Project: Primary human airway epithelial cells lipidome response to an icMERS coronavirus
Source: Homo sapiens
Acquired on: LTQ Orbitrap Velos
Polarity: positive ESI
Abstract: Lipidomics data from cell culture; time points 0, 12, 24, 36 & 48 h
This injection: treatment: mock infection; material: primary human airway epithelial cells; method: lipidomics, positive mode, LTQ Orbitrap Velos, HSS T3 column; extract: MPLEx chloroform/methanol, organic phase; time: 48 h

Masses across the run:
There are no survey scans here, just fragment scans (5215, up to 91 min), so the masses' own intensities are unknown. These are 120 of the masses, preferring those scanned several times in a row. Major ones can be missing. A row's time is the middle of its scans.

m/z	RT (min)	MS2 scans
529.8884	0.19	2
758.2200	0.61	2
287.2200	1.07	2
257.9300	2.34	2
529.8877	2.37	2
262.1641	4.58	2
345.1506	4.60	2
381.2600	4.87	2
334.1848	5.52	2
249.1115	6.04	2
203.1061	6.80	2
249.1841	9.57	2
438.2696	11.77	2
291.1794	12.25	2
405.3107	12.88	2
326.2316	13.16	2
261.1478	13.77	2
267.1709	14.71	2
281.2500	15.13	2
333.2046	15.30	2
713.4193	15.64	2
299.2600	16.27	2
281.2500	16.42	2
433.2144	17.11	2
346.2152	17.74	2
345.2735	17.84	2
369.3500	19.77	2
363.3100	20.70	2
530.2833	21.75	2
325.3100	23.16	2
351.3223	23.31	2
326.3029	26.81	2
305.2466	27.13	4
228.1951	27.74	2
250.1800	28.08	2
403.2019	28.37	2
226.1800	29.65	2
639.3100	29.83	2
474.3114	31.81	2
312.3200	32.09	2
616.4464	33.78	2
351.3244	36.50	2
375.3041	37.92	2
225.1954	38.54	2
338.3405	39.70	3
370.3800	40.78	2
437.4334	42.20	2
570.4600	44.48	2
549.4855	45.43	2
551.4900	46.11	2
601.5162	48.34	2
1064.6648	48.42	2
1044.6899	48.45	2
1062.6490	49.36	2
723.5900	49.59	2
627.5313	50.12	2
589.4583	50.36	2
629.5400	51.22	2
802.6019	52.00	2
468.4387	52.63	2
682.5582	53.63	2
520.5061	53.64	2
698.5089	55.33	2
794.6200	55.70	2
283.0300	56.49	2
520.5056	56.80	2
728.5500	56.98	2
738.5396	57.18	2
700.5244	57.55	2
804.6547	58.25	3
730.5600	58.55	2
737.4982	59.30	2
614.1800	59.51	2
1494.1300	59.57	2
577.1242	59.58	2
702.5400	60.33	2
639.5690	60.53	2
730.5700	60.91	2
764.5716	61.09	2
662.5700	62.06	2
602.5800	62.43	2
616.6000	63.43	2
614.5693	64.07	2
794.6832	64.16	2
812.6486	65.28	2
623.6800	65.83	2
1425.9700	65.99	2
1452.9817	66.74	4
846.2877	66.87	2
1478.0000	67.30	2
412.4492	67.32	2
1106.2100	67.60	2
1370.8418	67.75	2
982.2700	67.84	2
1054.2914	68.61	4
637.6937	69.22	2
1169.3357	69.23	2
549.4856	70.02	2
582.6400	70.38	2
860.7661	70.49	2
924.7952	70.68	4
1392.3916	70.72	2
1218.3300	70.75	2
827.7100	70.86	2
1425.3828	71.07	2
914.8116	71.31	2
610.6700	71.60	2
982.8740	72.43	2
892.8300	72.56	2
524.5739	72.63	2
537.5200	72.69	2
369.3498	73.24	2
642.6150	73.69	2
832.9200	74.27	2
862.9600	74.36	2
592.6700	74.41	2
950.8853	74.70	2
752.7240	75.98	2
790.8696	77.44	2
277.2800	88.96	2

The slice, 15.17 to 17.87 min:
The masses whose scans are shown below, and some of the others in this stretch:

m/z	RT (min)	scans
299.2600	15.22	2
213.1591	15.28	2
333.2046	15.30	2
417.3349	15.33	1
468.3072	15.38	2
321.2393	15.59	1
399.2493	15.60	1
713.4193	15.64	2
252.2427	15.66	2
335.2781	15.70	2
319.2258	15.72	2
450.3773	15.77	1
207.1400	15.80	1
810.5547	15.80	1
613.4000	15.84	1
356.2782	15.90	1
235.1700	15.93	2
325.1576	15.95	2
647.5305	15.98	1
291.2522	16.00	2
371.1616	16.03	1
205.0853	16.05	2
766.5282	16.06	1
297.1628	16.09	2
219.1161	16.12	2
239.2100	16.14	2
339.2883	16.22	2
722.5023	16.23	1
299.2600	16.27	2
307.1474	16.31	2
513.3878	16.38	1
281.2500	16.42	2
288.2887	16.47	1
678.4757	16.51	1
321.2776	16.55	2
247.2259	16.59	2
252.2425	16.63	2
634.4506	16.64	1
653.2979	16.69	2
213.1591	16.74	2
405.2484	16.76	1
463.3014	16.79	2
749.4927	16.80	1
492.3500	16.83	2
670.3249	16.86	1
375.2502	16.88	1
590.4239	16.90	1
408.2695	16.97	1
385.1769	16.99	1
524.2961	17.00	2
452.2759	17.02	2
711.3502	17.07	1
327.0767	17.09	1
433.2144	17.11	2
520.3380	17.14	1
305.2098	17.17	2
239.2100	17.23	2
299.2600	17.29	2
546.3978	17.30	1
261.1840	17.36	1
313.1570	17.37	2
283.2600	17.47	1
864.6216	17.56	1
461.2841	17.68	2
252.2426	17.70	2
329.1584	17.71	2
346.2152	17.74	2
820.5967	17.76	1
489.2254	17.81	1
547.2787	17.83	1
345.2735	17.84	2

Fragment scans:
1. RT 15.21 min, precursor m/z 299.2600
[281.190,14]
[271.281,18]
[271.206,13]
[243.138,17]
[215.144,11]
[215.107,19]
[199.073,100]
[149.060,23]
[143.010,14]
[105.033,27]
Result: Unassigned.

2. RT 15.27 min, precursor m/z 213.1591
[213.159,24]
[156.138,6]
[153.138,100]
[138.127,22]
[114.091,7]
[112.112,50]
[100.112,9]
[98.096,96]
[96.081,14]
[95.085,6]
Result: Ion C11H21N2O2+, likely [M+H]+ of C11H20N2O2; structure open. Confidence 0.89.
Assigned peaks: m/z 213.159 C11H21N2O2+ (precursor) | m/z 156.138 C9H18NO+ loss of C2H3NO | m/z 153.138 C9H17N2+ loss of C2H4O2 | m/z 138.127 C9H16N+ loss of C2H5NO2 | m/z 114.091 C6H12NO+ loss of C5H9NO | m/z 112.112 C7H14N+ loss of C4H7NO2 | m/z 100.112 C6H14N+ loss of C5H7NO2 | m/z 98.096 C6H12N+ loss of C5H9NO2 | m/z 96.081 C6H10N+ loss of C5H11NO2 | m/z 95.085 C7H11+ loss of C4H10N2O2

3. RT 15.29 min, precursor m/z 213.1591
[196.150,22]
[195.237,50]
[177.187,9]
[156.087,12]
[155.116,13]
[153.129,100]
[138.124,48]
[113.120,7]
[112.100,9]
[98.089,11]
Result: Composition C11H21N2O2+; not identified further. This scan alone may not settle the call. Some main peaks are unassigned, so the spectrum may be mixed.

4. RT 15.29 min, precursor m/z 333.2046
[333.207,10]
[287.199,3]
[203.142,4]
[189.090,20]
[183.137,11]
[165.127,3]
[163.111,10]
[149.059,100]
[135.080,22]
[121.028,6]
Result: Composition C20H29O4+; not identified further. Confidence 0.99.
Assigned peaks: m/z 333.207 C20H29O4+ (precursor) | m/z 189.090 C12H13O2+ loss of C8H16O2 | m/z 183.137 C11H19O2+ loss of C9H10O2 | m/z 163.111 C11H15O+ loss of C9H14O3 | m/z 149.059 C9H9O2+ loss of C11H20O2 | m/z 135.080 C9H11O+ loss of C11H18O3 | m/z 121.028 C7H5O2+

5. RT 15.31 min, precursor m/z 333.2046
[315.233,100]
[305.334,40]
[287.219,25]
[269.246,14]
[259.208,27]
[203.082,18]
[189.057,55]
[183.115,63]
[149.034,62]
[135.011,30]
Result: Tentative composition C20H29O4+. Some main peaks are unassigned, so the spectrum may be mixed.

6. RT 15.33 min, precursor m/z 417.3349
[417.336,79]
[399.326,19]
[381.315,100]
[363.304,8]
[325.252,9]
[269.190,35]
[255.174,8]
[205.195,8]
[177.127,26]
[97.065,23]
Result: Ion C27H45O3+, likely [M+H]+ of C27H44O3; structure open. Confidence 0.76.
Assigned peaks: m/z 417.336 C27H45O3+ (precursor) | m/z 399.326 C27H43O2+ loss of H2O | m/z 381.315 C27H41O+ loss of 2 H2O | m/z 363.304 C27H39+ loss of 3 H2O | m/z 205.195 C15H25+ | m/z 177.127 C12H17O+ | m/z 97.065 C6H9O+

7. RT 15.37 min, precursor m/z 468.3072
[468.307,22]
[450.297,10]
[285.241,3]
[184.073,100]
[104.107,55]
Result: Lipid: LPC 14:0 (C22H46NO7P, [M+H]+).
Assigned peaks: m/z 468.307 C22H47NO7P+ (precursor) | m/z 450.297 C22H45NO6P+ loss of H2O | m/z 184.073 C5H15NO4P+ | m/z 104.107 C5H14NO+

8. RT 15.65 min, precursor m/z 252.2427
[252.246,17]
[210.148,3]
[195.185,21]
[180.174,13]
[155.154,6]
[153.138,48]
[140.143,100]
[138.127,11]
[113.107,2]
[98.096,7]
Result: Ion C15H30N3+, likely [M+H]+ of C15H29N3; structure open. Confidence 0.98.
Assigned peaks: m/z 252.246 C15H30N3+ (precursor) | m/z 195.185 C12H23N2+ loss of C3H7N | m/z 180.174 C12H22N+ loss of C3H8N2 | m/z 155.154 C9H19N2+ loss of C6H11N | m/z 153.138 C9H17N2+ loss of C6H13N | m/z 140.143 C9H18N+ loss of C6H12N2 | m/z 138.127 C9H16N+ loss of C6H14N2 | m/z 98.096 C6H12N+ loss of C9H18N2

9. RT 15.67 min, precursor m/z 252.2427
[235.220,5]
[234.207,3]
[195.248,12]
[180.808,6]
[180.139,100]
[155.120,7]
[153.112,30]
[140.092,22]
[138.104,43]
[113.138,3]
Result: Composition C15H30N3+; not identified further. This scan alone may not settle the call. Some main peaks are unassigned, so the spectrum may be mixed.

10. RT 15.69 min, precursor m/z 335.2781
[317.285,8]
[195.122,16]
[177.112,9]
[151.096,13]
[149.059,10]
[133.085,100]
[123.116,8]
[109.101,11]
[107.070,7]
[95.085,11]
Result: Ion C18H39O5+, likely [M+H]+ of C18H38O5; structure open. Confidence 0.94. Class: Organooxygen compounds.
Assigned peaks: m/z 195.122 C8H19O5+ loss of C10H20 | m/z 151.096 C6H15O4+ loss of C12H24O | m/z 123.116 C9H15+ | m/z 109.101 C8H13+ | m/z 107.070 C4H11O3+ | m/z 95.085 C7H11+
Possible structures for C18H38O5 [M+H]+ (probability): 0.43 2-[2-[2-(2-decoxyethoxy)ethoxy]ethoxy]ethanol, CCCCCCCCCCOCCOCCOCCOCCO | 0.57 none of these

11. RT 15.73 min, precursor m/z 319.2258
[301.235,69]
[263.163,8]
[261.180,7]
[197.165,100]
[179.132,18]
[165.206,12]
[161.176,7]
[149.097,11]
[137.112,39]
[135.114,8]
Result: Composition C20H31O3+; not identified further. This scan alone may not settle the call. Some main peaks are unassigned, so the spectrum may be mixed.

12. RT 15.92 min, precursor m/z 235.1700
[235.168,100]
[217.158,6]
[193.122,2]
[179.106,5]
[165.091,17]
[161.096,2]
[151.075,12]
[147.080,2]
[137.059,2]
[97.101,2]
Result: By mass alone: 97.101 C7H13+.

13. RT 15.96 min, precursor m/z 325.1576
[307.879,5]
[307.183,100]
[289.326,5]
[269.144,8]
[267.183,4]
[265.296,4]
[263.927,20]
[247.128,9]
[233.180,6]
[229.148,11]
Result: Tentative composition C24H21O+. This scan alone may not settle the call. Some main peaks are unassigned, so the spectrum may be mixed.

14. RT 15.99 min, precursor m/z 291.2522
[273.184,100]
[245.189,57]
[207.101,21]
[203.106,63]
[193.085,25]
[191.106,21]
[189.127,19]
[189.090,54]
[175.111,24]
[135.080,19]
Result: Unassigned.

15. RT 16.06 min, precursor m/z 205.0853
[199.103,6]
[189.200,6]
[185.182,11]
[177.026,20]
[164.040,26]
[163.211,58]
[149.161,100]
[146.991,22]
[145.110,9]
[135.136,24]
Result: Tentative composition C12H13O3+. This scan alone may not settle the call. Some main peaks are unassigned, so the spectrum may be mixed.

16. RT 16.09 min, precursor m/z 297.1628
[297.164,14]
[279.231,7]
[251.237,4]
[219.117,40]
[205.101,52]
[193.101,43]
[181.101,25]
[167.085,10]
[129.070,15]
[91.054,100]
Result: Composition C23H21+; not identified further. Confidence 0.94.
Assigned peaks: m/z 297.164 C23H21+ (precursor) | m/z 219.117 C17H15+ loss of C6H6 | m/z 205.101 C16H13+ loss of C7H8 | m/z 193.101 C15H13+ loss of C8H8 | m/z 181.101 C14H13+ loss of C9H8 | m/z 167.085 C13H11+ loss of C10H10 | m/z 129.070 C10H9+ loss of C13H12 | m/z 91.054 C7H7+

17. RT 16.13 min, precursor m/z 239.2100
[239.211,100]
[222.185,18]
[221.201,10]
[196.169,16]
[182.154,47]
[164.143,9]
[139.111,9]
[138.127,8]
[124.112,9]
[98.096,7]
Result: Ion C14H27N2O+, likely [M+H]+ of C14H26N2O; structure open. Confidence 0.72.
Assigned peaks: m/z 239.211 C14H27N2O+ (precursor) | m/z 222.185 C14H24NO+ loss of NH3 | m/z 221.201 C14H25N2+ loss of H2O | m/z 196.169 C12H22NO+ loss of C2H5N | m/z 182.154 C11H20NO+ loss of C3H7N | m/z 164.143 C11H18N+ loss of C3H9NO | m/z 139.111 C9H15O+ loss of C5H12N2 | m/z 138.127 C9H16N+ loss of C5H11NO | m/z 124.112 C8H14N+ loss of C6H13NO | m/z 98.096 C6H12N+ loss of C8H15NO

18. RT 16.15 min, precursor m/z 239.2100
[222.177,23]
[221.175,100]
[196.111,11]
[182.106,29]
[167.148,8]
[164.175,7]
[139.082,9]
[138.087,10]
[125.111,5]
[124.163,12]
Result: Composition C14H27N2O+; not identified further. This scan alone may not settle the call.

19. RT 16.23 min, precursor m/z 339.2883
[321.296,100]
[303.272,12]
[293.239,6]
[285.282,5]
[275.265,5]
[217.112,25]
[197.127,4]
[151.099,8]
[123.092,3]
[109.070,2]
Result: Composition C21H39O3+; not identified further. This scan alone may not settle the call. Some main peaks are unassigned, so the spectrum may be mixed.

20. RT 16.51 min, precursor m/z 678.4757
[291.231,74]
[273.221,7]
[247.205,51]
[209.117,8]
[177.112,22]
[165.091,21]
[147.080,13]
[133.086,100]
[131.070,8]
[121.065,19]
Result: [M+NH4]+ of C35H64O11; a weak lead is CCCCCCCCCc1ccc(OCCOCCOCCOCCOCCOCCOCCOCCOCCOCCO)cc1 or something close to it. Confidence 0.53. Class: Phenol ethers.
Assigned peaks: m/z 291.231 C19H31O2+ | m/z 273.221 C19H29O+ | m/z 247.205 C17H27O+ | m/z 209.117 C12H17O3+ | m/z 177.112 C8H17O4+ | m/z 165.091 C10H13O2+ | m/z 147.080 C10H11O+ | m/z 133.086 C6H13O3+ | m/z 131.070 C6H11O3+ | m/z 121.065 C8H9O+
Possible structures for C35H64O11 [M+NH4]+ (probability): 0.31 CCCCCCCCCc1ccc(OCCOCCOCCOCCOCCOCCOCCOCCOCCOCCO)cc1 | 0.06 CC(C)CC(C)CC(C)c1ccc(OCCOCCOCCOCCOCCOCCOCCOCCOCCOCCO)cc1 | 0.06 CCC(C)CCC(CC)c1ccc(OCCOCCOCCOCCOCCOCCOCCOCCOCCOCCO)cc1 | 0.04 CCCCCCC(C)(C)c1ccc(OCCOCCOCCOCCOCCOCCOCCOCCOCCOCCO)cc1 | 0.03 CC(C)CCCCCCc1ccc(OCCOCCOCCOCCOCCOCCOCCOCCOCCOCCO)cc1 | 0.50 none of these

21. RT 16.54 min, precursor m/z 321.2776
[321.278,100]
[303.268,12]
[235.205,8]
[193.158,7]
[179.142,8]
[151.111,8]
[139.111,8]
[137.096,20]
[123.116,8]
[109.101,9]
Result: Ion C21H37O2+, likely [M+H]+ of C21H36O2; structure open. Confidence 0.76.
Assigned peaks: m/z 321.278 C21H37O2+ (precursor) | m/z 303.268 C21H35O+ loss of H2O | m/z 235.205 C16H27O+ loss of C5H10O | m/z 193.158 C13H21O+ loss of C8H16O | m/z 179.142 C12H19O+ loss of C9H18O | m/z 151.111 C10H15O+ loss of C11H22O | m/z 139.111 C9H15O+ loss of C12H22O | m/z 137.096 C9H13O+ loss of C12H24O | m/z 123.116 C9H15+ loss of C12H22O2 | m/z 109.101 C8H13+

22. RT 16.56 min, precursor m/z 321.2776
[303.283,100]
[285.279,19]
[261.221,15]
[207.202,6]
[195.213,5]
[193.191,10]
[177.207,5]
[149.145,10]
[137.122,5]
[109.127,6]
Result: Composition C21H37O2+; not identified further. This scan alone may not settle the call. Some main peaks are unassigned, so the spectrum may be mixed.

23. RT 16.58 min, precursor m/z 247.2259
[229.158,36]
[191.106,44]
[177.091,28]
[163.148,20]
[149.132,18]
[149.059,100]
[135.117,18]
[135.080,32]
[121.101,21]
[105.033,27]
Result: Tentative composition C14H31O3+. The call may need more than this one scan.

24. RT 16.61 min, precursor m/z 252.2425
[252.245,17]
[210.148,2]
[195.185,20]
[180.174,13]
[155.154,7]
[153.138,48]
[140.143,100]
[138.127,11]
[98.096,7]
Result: Ion C15H30N3+, likely [M+H]+ of C15H29N3; structure open. Confidence 0.98.
Assigned peaks: m/z 252.245 C15H30N3+ (precursor) | m/z 195.185 C12H23N2+ loss of C3H7N | m/z 180.174 C12H22N+ loss of C3H8N2 | m/z 155.154 C9H19N2+ loss of C6H11N | m/z 153.138 C9H17N2+ loss of C6H13N | m/z 140.143 C9H18N+ loss of C6H12N2 | m/z 138.127 C9H16N+ loss of C6H14N2 | m/z 98.096 C6H12N+ loss of C9H18N2

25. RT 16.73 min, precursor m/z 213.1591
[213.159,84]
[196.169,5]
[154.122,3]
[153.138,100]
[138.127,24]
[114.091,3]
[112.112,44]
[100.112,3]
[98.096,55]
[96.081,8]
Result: Ion C11H21N2O2+, likely [M+H]+ of C11H20N2O2; structure open. Confidence 0.90.
Assigned peaks: m/z 213.159 C11H21N2O2+ (precursor) | m/z 153.138 C9H17N2+ loss of C2H4O2 | m/z 138.127 C9H16N+ loss of C2H5NO2 | m/z 112.112 C7H14N+ loss of C4H7NO2 | m/z 98.096 C6H12N+ loss of C5H9NO2 | m/z 96.081 C6H10N+ loss of C5H11NO2

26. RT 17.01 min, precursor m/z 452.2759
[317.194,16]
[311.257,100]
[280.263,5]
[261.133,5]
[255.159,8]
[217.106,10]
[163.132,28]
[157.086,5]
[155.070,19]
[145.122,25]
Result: Level 3: LPE 16:1 | C21H42NO7P | [M+H]+.
Assigned peaks: m/z 311.257 C19H35O3+ loss of C2H8NO4P | m/z 280.263 C18H34NO+ loss of C3H9O6P | m/z 255.159 C14H23O4+ | m/z 163.132 C8H19O3+ | m/z 157.086 C8H13O3+ | m/z 155.070 C8H11O3+ | m/z 145.122 C8H17O2+

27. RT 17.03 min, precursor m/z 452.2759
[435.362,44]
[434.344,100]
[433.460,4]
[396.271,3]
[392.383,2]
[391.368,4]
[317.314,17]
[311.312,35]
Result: Composition C21H43NO7P+; not identified further. This scan alone may not settle the call. Some main peaks are unassigned, so the spectrum may be mixed.

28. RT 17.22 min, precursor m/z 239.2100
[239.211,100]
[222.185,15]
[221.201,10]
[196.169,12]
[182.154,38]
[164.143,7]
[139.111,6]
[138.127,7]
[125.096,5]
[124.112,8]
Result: Ion C14H27N2O+, likely [M+H]+ of C14H26N2O; structure open. Confidence 0.72.
Assigned peaks: m/z 239.211 C14H27N2O+ (precursor) | m/z 222.185 C14H24NO+ loss of NH3 | m/z 221.201 C14H25N2+ loss of H2O | m/z 196.169 C12H22NO+ loss of C2H5N | m/z 182.154 C11H20NO+ loss of C3H7N | m/z 164.143 C11H18N+ loss of C3H9NO | m/z 139.111 C9H15O+ loss of C5H12N2 | m/z 138.127 C9H16N+ loss of C5H11NO | m/z 125.096 C8H13O+ loss of C6H14N2 | m/z 124.112 C8H14N+ loss of C6H13NO

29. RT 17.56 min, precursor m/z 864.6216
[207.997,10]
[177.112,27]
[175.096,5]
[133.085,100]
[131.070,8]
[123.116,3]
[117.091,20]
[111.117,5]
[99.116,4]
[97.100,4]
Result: Ion C42H90NO16+, likely [M+NH4]+ of C42H86O16; structure open. Confidence 0.83.
Assigned peaks: m/z 177.112 C8H17O4+ | m/z 175.096 C8H15O4+ | m/z 133.085 C6H13O3+ | m/z 131.070 C6H11O3+ | m/z 117.091 C6H13O2+ | m/z 111.117 C8H15+ | m/z 99.116 C7H15+ | m/z 97.100 C7H13+
Possible structures for C42H86O16 [M+NH4]+ (probability): 0.45 CCCCCCCCCCCCOCCOCCOCCOCCOCCOCCOCCOCCOCCOCCOCCOCCOCCOCCOCCO | 0.55 none of these

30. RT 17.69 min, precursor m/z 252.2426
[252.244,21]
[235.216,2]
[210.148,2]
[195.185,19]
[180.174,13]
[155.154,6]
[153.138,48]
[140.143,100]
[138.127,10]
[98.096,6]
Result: Ion C15H30N3+, likely [M+H]+ of C15H29N3; structure open. Confidence 0.98.
Assigned peaks: m/z 252.244 C15H30N3+ (precursor) | m/z 195.185 C12H23N2+ loss of C3H7N | m/z 180.174 C12H22N+ loss of C3H8N2 | m/z 155.154 C9H19N2+ loss of C6H11N | m/z 153.138 C9H17N2+ loss of C6H13N | m/z 140.143 C9H18N+ loss of C6H12N2 | m/z 138.127 C9H16N+ loss of C6H14N2 | m/z 98.096 C6H12N+ loss of C9H18N2

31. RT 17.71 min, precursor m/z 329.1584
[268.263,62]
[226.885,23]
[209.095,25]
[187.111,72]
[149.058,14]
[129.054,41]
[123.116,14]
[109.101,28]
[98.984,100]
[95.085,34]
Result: By mass alone: 129.054 C6H9O3+, 123.116 C9H15+, 109.101 C8H13+, 95.085 C7H11+.

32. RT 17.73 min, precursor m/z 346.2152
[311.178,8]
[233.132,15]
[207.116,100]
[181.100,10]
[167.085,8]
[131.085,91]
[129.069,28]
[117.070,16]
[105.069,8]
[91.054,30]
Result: Tentative composition C24H28NO+. Confidence 0.82.
Assigned peaks: m/z 311.178 C24H23+ loss of H2O + NH3 | m/z 233.132 C18H17+ loss of C6H11NO | m/z 207.116 C16H15+ loss of C8H13NO | m/z 181.100 C14H13+ loss of C10H15NO | m/z 167.085 C13H11+ loss of C11H17NO | m/z 131.085 C10H11+ | m/z 129.069 C10H9+ | m/z 117.070 C9H9+ | m/z 105.069 C8H9+ | m/z 91.054 C7H7+

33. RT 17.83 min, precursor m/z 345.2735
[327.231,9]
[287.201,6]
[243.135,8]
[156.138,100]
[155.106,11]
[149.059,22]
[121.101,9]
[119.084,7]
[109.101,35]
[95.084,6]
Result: Candidate ion formulas, none certain: C18H37N2O4+, score 0.67. If right, neutral C18H36N2O4, [M+H]+. If C18H37N2O4+: fragments: 156.138 C9H18NO+, 155.106 C9H15O2+, 149.059 C9H9O2+, 121.101 C9H13+, 119.084 C9H11+, 109.101 C8H13+, 95.084 C7H11+.

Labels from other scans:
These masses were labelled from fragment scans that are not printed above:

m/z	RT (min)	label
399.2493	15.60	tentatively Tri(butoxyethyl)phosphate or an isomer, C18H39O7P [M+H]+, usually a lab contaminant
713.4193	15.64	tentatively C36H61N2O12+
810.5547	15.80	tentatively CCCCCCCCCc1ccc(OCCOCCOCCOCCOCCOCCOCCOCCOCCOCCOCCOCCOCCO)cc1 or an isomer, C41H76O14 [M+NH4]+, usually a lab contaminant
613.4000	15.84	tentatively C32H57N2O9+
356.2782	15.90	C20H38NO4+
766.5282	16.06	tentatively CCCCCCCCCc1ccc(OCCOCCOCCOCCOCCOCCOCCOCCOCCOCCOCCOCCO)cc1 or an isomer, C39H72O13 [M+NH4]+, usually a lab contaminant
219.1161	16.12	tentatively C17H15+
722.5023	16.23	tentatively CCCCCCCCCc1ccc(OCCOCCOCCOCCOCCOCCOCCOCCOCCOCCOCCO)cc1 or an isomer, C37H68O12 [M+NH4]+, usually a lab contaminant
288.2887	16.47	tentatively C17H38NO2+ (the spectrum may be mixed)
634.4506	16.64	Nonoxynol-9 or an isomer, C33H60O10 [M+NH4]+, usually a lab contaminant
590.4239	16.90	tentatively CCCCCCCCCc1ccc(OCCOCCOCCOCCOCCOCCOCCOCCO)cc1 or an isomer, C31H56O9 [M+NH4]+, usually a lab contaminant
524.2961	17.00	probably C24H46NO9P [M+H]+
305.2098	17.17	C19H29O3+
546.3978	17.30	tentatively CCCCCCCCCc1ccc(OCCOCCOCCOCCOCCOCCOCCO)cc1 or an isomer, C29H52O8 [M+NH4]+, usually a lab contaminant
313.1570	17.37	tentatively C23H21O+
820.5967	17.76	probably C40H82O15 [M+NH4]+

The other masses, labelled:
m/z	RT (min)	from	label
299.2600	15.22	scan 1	no label
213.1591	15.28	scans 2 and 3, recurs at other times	probably C11H20N2O2 [M+H]+ (perhaps background, or a peak's tail)
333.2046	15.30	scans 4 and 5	C20H29O4+
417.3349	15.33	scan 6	probably C27H44O3 [M+H]+
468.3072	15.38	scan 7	LPC 14:0, C22H46NO7P [M+H]+
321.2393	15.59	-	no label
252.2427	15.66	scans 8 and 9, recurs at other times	probably C15H29N3 [M+H]+ (perhaps background, or a peak's tail)
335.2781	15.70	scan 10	probably C18H38O5 [M+H]+
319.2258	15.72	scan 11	probably C20H31O3+ (the spectrum may be mixed)
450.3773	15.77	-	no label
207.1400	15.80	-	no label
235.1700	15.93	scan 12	no label
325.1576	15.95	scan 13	tentatively C24H21O+ (the spectrum may be mixed)
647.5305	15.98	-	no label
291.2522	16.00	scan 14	no label
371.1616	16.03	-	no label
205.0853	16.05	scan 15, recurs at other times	tentatively C12H13O3+ (the spectrum may be mixed) (perhaps background, or a peak's tail)
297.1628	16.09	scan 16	C23H21+
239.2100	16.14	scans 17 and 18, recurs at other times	probably C14H26N2O [M+H]+ (perhaps background, or a peak's tail)
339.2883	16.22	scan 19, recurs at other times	probably C21H39O3+ (the spectrum may be mixed) (perhaps background, or a peak's tail)
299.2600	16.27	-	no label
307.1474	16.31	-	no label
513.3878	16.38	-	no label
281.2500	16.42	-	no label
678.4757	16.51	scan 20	tentatively CCCCCCCCCc1ccc(OCCOCCOCCOCCOCCOCCOCCOCCOCCOCCO)cc1 or an isomer, C35H64O11 [M+NH4]+, usually a lab contaminant
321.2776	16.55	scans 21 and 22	probably C21H36O2 [M+H]+
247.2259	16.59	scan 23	tentatively C14H31O3+
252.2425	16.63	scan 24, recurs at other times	probably C15H29N3 [M+H]+ (perhaps background, or a peak's tail)
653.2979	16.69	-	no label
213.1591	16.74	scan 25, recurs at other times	probably C11H20N2O2 [M+H]+ (perhaps background, or a peak's tail)
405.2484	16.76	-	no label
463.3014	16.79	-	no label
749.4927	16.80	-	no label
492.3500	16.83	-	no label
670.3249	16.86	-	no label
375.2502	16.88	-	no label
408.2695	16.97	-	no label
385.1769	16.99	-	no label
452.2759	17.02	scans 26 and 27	LPE 16:1, C21H42NO7P [M+H]+
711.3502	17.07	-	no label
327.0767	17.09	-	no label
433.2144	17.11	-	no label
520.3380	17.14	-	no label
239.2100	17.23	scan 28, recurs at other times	probably C14H26N2O [M+H]+ (perhaps background, or a peak's tail)
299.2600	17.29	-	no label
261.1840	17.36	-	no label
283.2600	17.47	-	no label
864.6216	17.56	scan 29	probably C42H86O16 [M+NH4]+
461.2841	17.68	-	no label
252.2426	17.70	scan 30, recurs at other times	probably C15H29N3 [M+H]+ (perhaps background, or a peak's tail)
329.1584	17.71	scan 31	no label
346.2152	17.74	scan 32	tentatively C24H28NO+
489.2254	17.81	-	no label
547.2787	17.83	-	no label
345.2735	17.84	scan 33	no label